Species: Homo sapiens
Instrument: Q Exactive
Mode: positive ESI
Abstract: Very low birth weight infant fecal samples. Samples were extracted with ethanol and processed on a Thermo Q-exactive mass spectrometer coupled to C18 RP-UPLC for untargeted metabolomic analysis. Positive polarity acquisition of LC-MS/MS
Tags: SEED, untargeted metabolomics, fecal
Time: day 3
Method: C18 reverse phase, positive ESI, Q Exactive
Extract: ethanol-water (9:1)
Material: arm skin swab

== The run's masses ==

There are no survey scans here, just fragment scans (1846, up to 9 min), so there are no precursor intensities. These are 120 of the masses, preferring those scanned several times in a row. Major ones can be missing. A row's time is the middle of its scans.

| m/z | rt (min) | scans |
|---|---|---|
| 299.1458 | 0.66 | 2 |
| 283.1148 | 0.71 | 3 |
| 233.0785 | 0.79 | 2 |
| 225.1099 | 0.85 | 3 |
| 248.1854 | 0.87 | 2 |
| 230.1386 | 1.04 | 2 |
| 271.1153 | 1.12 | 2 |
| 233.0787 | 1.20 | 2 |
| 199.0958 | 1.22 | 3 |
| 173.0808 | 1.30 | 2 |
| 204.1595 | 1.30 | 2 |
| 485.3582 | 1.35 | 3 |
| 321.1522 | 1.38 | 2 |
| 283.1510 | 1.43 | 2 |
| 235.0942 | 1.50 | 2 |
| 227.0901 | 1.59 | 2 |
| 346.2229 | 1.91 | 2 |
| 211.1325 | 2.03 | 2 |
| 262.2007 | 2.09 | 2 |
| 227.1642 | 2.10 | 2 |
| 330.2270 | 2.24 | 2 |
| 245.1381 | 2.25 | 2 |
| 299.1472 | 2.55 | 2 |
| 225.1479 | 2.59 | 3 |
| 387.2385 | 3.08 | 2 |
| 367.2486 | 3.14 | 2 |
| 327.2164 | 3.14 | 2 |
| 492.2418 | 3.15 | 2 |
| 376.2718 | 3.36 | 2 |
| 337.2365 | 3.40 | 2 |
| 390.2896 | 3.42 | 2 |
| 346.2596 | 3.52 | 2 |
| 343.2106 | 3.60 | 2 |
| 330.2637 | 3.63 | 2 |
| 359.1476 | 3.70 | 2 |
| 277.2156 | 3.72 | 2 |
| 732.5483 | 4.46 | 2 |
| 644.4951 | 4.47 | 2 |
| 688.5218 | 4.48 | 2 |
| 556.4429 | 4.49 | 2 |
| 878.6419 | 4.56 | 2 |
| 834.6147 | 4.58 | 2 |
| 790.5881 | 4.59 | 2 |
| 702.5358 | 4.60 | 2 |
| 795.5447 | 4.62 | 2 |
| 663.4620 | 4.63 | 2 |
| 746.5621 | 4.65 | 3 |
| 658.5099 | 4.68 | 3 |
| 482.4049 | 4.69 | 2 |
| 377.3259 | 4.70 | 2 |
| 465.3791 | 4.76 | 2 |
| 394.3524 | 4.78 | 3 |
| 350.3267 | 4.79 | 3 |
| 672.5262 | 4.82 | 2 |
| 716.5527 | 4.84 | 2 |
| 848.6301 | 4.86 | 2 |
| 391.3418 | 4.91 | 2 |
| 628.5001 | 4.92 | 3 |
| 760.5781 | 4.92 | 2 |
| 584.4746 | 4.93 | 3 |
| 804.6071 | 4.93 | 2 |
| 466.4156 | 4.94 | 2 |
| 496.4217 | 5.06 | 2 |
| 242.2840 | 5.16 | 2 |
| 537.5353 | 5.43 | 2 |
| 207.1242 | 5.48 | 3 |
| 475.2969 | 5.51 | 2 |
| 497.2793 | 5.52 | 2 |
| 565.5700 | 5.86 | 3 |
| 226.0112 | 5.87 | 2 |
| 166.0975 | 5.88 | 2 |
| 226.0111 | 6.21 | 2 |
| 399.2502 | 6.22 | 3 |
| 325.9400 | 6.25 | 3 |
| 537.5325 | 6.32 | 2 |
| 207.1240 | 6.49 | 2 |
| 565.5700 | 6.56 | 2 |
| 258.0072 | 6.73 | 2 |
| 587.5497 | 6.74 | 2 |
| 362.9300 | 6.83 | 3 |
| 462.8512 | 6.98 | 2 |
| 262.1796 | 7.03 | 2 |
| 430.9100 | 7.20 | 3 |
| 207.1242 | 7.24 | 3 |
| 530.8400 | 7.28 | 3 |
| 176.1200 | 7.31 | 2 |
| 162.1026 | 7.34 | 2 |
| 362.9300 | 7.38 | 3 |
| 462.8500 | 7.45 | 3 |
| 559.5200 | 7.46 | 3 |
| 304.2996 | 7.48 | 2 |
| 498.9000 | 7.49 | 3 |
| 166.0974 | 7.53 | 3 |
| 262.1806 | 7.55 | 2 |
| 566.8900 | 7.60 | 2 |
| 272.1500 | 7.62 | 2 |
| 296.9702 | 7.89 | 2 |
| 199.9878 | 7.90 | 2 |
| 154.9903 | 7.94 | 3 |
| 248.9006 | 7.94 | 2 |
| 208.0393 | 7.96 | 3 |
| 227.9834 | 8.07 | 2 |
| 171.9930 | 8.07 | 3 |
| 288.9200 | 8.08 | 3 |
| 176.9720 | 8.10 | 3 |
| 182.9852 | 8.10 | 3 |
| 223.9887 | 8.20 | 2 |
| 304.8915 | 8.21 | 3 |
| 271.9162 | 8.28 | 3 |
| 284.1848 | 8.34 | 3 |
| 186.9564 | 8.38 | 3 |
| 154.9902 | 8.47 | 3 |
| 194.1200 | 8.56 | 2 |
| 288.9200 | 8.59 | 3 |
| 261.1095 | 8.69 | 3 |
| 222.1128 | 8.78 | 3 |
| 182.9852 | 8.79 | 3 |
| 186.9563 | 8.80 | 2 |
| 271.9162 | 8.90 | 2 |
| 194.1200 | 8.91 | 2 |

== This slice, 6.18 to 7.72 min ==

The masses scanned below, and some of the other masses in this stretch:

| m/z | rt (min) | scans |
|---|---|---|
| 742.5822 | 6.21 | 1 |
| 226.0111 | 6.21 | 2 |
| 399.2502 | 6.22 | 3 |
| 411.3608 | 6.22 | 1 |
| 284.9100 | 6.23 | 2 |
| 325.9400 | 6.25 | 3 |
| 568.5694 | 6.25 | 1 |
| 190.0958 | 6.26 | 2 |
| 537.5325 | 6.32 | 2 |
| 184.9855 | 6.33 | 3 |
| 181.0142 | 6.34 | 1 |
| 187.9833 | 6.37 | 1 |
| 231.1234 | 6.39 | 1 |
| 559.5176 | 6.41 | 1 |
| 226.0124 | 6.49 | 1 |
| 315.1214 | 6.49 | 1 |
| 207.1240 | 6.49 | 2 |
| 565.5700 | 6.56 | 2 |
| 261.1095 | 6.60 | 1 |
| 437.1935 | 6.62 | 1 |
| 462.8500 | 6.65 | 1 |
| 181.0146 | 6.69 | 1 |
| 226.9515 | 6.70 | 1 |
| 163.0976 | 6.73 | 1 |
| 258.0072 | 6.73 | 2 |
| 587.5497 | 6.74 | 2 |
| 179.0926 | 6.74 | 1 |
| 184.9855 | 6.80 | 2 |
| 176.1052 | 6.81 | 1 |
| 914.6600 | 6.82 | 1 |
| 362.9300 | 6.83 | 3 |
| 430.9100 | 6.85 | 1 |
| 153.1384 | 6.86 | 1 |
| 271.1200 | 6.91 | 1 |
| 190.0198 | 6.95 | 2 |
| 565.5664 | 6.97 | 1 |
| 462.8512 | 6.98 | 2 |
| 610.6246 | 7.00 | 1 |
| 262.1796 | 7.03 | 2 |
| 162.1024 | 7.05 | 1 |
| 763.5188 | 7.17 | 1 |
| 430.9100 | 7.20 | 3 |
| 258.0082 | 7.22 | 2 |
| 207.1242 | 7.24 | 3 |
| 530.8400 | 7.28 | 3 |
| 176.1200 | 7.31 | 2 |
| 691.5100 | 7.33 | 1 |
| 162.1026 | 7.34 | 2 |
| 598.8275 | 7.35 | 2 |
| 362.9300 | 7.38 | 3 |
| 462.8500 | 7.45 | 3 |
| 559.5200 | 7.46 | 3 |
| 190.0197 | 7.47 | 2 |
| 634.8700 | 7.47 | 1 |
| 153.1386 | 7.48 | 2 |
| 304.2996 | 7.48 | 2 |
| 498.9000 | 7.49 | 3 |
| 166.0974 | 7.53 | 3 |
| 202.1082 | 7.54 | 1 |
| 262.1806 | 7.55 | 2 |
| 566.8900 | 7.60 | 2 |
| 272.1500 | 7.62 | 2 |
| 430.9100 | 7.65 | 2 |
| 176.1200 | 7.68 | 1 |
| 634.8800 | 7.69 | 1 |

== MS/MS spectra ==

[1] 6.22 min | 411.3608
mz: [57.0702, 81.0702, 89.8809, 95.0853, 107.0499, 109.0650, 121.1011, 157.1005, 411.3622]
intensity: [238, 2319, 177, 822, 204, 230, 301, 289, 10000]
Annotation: Tentatively Stigmasta-3,5-dien-7-one, CCC(CCC(C)C1CCC2C3C(=O)C=C4C=CCCC4(C)C3CCC12C)C(C)C (C29H46O, [M+H]+). (p = 0.52).
Peaks: 411.3622 = precursor; 157.1005 = C12H13+; 121.1011 = C9H13+; 109.0650 = C7H9O+; 107.0499 = C7H7O+; 95.0853 = C7H11+; 81.0702 = C6H9+; 57.0702 = C4H9+
Candidates for C29H46O [M+H]+, with the chance of each: 0.52 Stigmasta-3,5-dien-7-one, CCC(CCC(C)C1CCC2C3C(=O)C=C4C=CCCC4(C)C3CCC12C)C(C)C; 0.06 Stigmasta-4,6-dien-3-one, CCC(CCC(C)C1CCC2C3C=CC4=CC(=O)CCC4(C)C3CCC12C)C(C)C; 0.05 CCC(CCC(C)C1CCC2C3CC(=O)C4=CC=CCC4(C)C3CCC12C)C(C)C; 0.37 something else

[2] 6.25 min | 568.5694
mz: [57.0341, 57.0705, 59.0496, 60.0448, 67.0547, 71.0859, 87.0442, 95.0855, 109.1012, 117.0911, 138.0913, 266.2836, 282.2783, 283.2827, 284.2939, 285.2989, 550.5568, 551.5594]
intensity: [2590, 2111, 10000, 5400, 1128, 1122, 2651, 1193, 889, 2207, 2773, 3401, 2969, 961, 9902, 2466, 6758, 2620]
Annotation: Probably Cer 36:0;O2, C36H73NO3, as [M+H]+. (p = 0.77).
Peaks: 550.5568 = C36H72NO2+; 284.2939 = C18H38NO+; 282.2783 = C18H36NO+; 266.2836 = C18H36N+; 138.0913 = C8H12NO+; 117.0911 = C6H13O2+; 109.1012 = C8H13+; 95.0855 = C7H11+; 87.0442 = C4H7O2+; 71.0859 = C5H11+; 67.0547 = C5H7+; 60.0448 = C2H6NO+; 59.0496 = C3H7O+; 57.0705 = C4H9+; 57.0341 = C3H5O+

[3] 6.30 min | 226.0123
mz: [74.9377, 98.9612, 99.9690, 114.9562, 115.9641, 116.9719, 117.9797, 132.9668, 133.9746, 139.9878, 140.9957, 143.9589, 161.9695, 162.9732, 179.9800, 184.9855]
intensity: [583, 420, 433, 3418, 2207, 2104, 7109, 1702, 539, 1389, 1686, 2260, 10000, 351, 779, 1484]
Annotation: Likely inorganic or metal-containing ion. (p = 0.80)

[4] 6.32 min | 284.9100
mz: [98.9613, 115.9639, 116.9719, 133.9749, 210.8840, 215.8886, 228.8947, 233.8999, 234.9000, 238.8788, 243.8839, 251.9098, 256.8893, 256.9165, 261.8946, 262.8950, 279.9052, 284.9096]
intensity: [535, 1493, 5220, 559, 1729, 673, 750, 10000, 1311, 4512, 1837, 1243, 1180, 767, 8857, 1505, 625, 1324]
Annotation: Likely inorganic or metal-containing ion. (p = 0.80)

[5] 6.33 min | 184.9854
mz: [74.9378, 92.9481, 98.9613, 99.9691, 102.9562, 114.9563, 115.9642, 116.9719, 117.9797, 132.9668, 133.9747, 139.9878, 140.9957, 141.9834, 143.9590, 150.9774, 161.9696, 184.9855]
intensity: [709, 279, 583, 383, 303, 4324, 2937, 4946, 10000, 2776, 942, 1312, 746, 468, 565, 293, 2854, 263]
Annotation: Likely inorganic or metal-containing ion. (p = 0.80)

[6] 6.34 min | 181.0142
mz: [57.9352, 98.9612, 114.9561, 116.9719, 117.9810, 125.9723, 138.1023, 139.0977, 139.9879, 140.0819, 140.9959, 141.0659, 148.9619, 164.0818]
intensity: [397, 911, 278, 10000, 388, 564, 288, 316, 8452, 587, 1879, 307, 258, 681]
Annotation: Reads as nickel adduct ion (NiC6H9N3+). (p = 0.54)

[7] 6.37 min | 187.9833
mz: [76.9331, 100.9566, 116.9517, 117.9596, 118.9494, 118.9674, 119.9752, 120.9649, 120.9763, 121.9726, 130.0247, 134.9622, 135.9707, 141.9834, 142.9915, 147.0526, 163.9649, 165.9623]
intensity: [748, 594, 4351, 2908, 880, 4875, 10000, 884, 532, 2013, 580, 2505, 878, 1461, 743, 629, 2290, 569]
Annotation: Likely inorganic or metal-containing ion. (p = 0.80)

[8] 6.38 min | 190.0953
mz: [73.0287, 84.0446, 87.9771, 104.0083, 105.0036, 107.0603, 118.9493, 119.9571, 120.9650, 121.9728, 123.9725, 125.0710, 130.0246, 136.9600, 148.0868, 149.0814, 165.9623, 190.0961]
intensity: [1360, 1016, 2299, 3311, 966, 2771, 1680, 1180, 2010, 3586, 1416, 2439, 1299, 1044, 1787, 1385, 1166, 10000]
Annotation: Small ions: 107.0603 C6H7N2+, 84.0446 C4H6NO+. Commonly read as 84.0446 (glutamate or glutamine fragment), though other structures fit.

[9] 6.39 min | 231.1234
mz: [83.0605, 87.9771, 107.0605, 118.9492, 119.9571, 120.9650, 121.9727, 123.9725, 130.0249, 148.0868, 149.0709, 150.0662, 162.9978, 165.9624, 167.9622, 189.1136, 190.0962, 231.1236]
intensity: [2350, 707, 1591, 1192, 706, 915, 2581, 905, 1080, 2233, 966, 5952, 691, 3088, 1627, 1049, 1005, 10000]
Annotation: The ion is C12H15N4O+. A better scan would help confirm this.

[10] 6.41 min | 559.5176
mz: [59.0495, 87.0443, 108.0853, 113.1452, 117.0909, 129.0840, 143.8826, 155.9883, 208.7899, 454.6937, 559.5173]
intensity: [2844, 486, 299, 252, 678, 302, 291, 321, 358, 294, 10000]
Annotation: Tentative composition C36H67N2O2+. A better scan would help confirm this. (p = 0.67).
Peaks: 559.5173 = precursor; 117.0909 = C6H13O2+; 87.0443 = C4H7O2+; 59.0495 = C3H7O+

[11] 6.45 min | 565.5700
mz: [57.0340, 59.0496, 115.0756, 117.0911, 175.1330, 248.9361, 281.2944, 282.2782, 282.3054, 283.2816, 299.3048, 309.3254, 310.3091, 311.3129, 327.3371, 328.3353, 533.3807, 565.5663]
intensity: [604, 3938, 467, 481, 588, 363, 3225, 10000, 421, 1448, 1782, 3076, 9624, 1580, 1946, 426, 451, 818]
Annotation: Likely N-[2-(hexadecanoylamino)ethyl]octadecanamide, CCCCCCCCCCCCCCCCCC(=O)NCCNC(=O)CCCCCCCCCCCCCCC or a close isomer (C36H72N2O2, [M+H]+). (p = 0.78).
Peaks: 565.5663 = precursor; 327.3371 = C20H43N2O+; 310.3091 = C20H40NO+; 309.3254 = C20H41N2+; 299.3048 = C18H39N2O+; 282.2782 = C18H36NO+; 281.2944 = C18H37N2+; 117.0911 = C6H13O2+; 115.0756 = C6H11O2+; 59.0496 = C3H7O+; 57.0340 = C3H5O+

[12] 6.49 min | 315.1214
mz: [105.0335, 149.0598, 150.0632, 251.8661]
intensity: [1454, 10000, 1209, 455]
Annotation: [M+H]+ of C18H18O5, probably Diethylene glycol dibenzoate, O=C(OCCOCCOC(=O)c1ccccc1)c1ccccc1. (p = 0.84).
Peaks: 149.0598 = C9H9O2+; 105.0335 = C7H5O+ benzoyl
Candidates for C18H18O5 [M+H]+, with the chance of each: 0.84 Diethylene glycol dibenzoate, O=C(OCCOCCOC(=O)c1ccccc1)c1ccccc1; 0.16 something else

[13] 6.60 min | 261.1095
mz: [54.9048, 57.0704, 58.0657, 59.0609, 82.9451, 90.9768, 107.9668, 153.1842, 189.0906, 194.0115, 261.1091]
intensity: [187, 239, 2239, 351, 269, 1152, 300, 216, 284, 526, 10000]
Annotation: Small ions: 59.0609 C2H7N2+, 58.0657 C3H8N+, 57.0704 C4H9+.

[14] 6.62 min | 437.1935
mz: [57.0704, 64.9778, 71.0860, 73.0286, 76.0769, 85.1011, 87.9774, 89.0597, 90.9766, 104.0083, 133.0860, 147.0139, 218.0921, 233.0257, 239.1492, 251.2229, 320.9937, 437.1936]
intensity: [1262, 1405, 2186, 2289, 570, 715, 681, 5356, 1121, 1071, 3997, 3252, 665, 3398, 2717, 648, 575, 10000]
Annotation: Small ions: 89.0597 C4H9O2+, 85.1011 C6H13+, 73.0286 C3H5O2+, 71.0860 C5H11+, 57.0704 C4H9+. Commonly read as 89.0597 (polyethylene glycol unit), though other structures fit.

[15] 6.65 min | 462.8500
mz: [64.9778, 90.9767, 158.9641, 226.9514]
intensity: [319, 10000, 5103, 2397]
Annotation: Reads as salt cluster ion (C4H8O10Cl2Na6K+). (p = 0.87)

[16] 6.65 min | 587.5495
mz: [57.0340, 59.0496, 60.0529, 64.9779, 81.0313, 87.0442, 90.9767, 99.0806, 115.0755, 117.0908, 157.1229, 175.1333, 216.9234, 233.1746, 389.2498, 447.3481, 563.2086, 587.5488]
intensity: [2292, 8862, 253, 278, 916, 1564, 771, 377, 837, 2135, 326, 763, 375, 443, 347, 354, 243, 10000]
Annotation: Likely inorganic or metal-containing ion. A better scan would help confirm this. (p = 0.70)

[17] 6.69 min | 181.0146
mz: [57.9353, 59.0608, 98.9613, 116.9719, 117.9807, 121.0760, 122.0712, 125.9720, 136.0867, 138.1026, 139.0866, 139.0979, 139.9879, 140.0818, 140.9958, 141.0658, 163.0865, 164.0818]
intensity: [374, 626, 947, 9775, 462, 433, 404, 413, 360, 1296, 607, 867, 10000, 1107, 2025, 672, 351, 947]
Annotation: Reads as nickel adduct ion (NiC6H9N3+). (p = 0.54)

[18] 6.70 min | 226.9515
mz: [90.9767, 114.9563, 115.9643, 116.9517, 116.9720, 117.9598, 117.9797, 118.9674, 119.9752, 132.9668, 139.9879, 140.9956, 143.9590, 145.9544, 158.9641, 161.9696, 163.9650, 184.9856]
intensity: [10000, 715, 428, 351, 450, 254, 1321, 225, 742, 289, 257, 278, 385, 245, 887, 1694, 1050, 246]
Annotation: Likely salt cluster ion. (p = 0.80)

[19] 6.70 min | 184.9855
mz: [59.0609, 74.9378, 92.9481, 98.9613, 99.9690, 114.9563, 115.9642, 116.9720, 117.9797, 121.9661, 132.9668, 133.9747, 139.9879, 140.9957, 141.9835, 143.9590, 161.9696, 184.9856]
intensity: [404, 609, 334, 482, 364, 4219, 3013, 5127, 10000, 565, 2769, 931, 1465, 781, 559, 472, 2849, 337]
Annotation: Likely inorganic or metal-containing ion. (p = 0.80)

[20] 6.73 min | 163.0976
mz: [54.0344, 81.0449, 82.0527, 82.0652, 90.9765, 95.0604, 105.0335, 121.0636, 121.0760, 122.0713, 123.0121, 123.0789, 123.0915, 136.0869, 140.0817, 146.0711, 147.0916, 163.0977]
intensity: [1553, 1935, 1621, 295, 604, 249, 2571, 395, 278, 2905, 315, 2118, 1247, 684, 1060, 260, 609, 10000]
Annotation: The ion is C8H11N4+. (p = 1.00).
Peaks: 163.0977 = precursor; 146.0711 = C8H8N3+; 136.0869 = C7H10N3+; 123.0915 = C7H11N2+; 123.0789 = C6H9N3+•; 122.0713 = C6H8N3+; 121.0760 = C7H9N2+; 121.0636 = C6H7N3+•; 95.0604 = C5H7N2+; 82.0652 = C5H8N+; 81.0449 = C4H5N2+; 54.0344 = C3H4N+

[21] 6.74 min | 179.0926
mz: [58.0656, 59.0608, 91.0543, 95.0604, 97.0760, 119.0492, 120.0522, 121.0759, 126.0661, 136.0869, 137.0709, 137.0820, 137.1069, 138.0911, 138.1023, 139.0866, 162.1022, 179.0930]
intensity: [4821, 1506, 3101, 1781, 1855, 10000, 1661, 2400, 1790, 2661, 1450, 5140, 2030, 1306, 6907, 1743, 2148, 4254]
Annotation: Tentative composition C8H11N4O+. The call may need more than this one scan. (p = 0.62).
Peaks: 179.0930 = precursor; 139.0866 = C7H11N2O+; 137.0820 = C6H9N4+; 137.0709 = C7H9N2O+; 136.0869 = C7H10N3+; 126.0661 = C5H8N3O+; 121.0759 = C7H9N2+; 97.0760 = C5H9N2+; 95.0604 = C5H7N2+; 59.0608 = C2H7N2+; 58.0656 = C3H8N+

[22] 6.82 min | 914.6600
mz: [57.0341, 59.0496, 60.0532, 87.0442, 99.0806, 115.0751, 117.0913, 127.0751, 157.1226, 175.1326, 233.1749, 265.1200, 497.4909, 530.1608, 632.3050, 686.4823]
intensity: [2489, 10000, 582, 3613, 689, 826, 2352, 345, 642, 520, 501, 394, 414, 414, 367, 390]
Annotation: Small ions: 157.1226 C9H17O2+, 87.0442 C4H7O2+, 59.0496 C3H7O+, 57.0341 C3H5O+.

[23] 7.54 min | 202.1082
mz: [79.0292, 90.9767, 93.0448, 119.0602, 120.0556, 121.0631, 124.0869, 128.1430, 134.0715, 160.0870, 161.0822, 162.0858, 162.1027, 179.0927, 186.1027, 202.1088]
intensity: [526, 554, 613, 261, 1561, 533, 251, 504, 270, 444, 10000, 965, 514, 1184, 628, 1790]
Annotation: The ion is C10H12N5+. (p = 0.99).
Peaks: 202.1088 = precursor; 162.1027 = C9H12N3+; 161.0822 = C8H9N4+; 160.0870 = C9H10N3+; 120.0556 = C6H6N3+; 93.0448 = C5H5N2+; 79.0292 = C4H3N2+

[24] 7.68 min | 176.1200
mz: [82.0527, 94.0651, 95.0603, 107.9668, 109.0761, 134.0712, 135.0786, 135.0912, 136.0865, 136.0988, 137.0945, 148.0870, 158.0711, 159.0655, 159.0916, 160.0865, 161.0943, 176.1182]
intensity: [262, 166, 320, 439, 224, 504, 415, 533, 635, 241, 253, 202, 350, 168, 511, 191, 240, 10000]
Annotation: The ion is C10H14N3+. (p = 0.92).
Peaks: 176.1182 = precursor; 161.0943 = C9H11N3+•; 160.0865 = C9H10N3+; 159.0916 = C10H11N2+; 148.0870 = C8H10N3+; 137.0945 = C7H11N3+•; 136.0988 = C8H12N2+•; 136.0865 = C7H10N3+; 135.0912 = C8H11N2+; 135.0786 = C7H9N3+•; 134.0712 = C7H8N3+; 109.0761 = C6H9N2+; 95.0603 = C5H7N2+; 94.0651 = C6H8N+

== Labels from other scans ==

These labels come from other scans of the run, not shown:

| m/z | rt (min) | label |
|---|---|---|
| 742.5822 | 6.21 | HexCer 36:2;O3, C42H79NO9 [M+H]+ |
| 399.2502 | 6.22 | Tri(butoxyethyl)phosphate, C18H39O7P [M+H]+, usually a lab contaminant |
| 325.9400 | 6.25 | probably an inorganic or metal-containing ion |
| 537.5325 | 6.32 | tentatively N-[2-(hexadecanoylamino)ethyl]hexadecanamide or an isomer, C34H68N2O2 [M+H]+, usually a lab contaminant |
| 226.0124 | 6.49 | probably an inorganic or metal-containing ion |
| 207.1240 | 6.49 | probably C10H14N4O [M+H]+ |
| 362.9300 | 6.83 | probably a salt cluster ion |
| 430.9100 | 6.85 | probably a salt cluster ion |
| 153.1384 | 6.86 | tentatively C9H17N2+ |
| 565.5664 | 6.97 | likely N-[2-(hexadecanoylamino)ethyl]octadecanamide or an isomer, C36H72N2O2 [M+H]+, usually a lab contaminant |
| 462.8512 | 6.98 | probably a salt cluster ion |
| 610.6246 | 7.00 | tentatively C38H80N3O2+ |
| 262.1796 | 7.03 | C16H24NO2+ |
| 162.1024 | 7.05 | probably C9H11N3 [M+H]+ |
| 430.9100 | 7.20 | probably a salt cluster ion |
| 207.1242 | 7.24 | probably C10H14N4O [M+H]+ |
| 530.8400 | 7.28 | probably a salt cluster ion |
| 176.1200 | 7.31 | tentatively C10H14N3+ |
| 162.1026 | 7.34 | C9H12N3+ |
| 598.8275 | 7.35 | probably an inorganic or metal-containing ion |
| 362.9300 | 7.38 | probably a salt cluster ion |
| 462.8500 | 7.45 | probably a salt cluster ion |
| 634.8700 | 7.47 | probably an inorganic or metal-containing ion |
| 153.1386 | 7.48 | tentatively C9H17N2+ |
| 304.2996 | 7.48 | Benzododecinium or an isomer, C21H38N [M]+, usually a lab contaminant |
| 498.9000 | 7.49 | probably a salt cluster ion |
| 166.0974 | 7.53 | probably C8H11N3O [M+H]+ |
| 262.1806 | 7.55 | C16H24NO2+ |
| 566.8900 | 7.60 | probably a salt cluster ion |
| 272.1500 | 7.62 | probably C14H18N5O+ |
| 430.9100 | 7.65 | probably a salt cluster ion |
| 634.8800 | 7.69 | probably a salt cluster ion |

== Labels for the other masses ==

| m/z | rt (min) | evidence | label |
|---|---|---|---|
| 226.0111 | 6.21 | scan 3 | probably an inorganic or metal-containing ion |
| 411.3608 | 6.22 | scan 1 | tentatively Stigmasta-3,5-dien-7-one, C29H46O [M+H]+ |
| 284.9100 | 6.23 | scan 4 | probably an inorganic or metal-containing ion |
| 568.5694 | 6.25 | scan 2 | likely Cer 36:0;O2, C36H73NO3 [M+H]+ |
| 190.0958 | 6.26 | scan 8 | not assigned |
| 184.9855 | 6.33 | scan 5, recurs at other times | probably an inorganic or metal-containing ion (perhaps background, or a peak's tail) |
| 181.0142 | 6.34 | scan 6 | probably a nickel adduct ion |
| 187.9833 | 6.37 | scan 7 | probably an inorganic or metal-containing ion |
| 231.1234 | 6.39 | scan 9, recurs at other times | probably C12H15N4O+ (perhaps background, or a peak's tail) |
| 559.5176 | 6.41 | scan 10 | tentatively C36H67N2O2+ |
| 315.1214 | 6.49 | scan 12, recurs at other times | likely Diethylene glycol dibenzoate, C18H18O5 [M+H]+, usually a lab contaminant (perhaps background, or a peak's tail) |
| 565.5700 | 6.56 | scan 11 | likely N-[2-(hexadecanoylamino)ethyl]octadecanamide or an isomer, C36H72N2O2 [M+H]+, usually a lab contaminant |
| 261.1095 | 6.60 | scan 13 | not assigned |
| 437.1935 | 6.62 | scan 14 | not assigned |
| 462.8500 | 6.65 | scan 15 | probably a salt cluster ion |
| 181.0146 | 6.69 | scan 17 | probably a nickel adduct ion |
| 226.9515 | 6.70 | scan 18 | probably a salt cluster ion |
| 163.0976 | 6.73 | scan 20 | C8H11N4+ |
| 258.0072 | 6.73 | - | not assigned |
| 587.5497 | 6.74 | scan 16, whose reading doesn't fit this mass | not assigned |
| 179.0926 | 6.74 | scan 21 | tentatively C8H11N4O+ |
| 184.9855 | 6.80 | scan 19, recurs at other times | probably an inorganic or metal-containing ion (perhaps background, or a peak's tail) |
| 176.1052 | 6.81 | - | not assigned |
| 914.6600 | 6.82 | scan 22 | not assigned |
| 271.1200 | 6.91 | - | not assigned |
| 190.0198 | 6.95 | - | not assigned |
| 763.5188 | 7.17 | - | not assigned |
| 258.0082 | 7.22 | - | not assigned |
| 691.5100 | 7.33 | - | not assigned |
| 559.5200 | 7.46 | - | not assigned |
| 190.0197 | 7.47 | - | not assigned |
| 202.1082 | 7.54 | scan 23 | C10H12N5+ |
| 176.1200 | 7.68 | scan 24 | C10H14N3+ |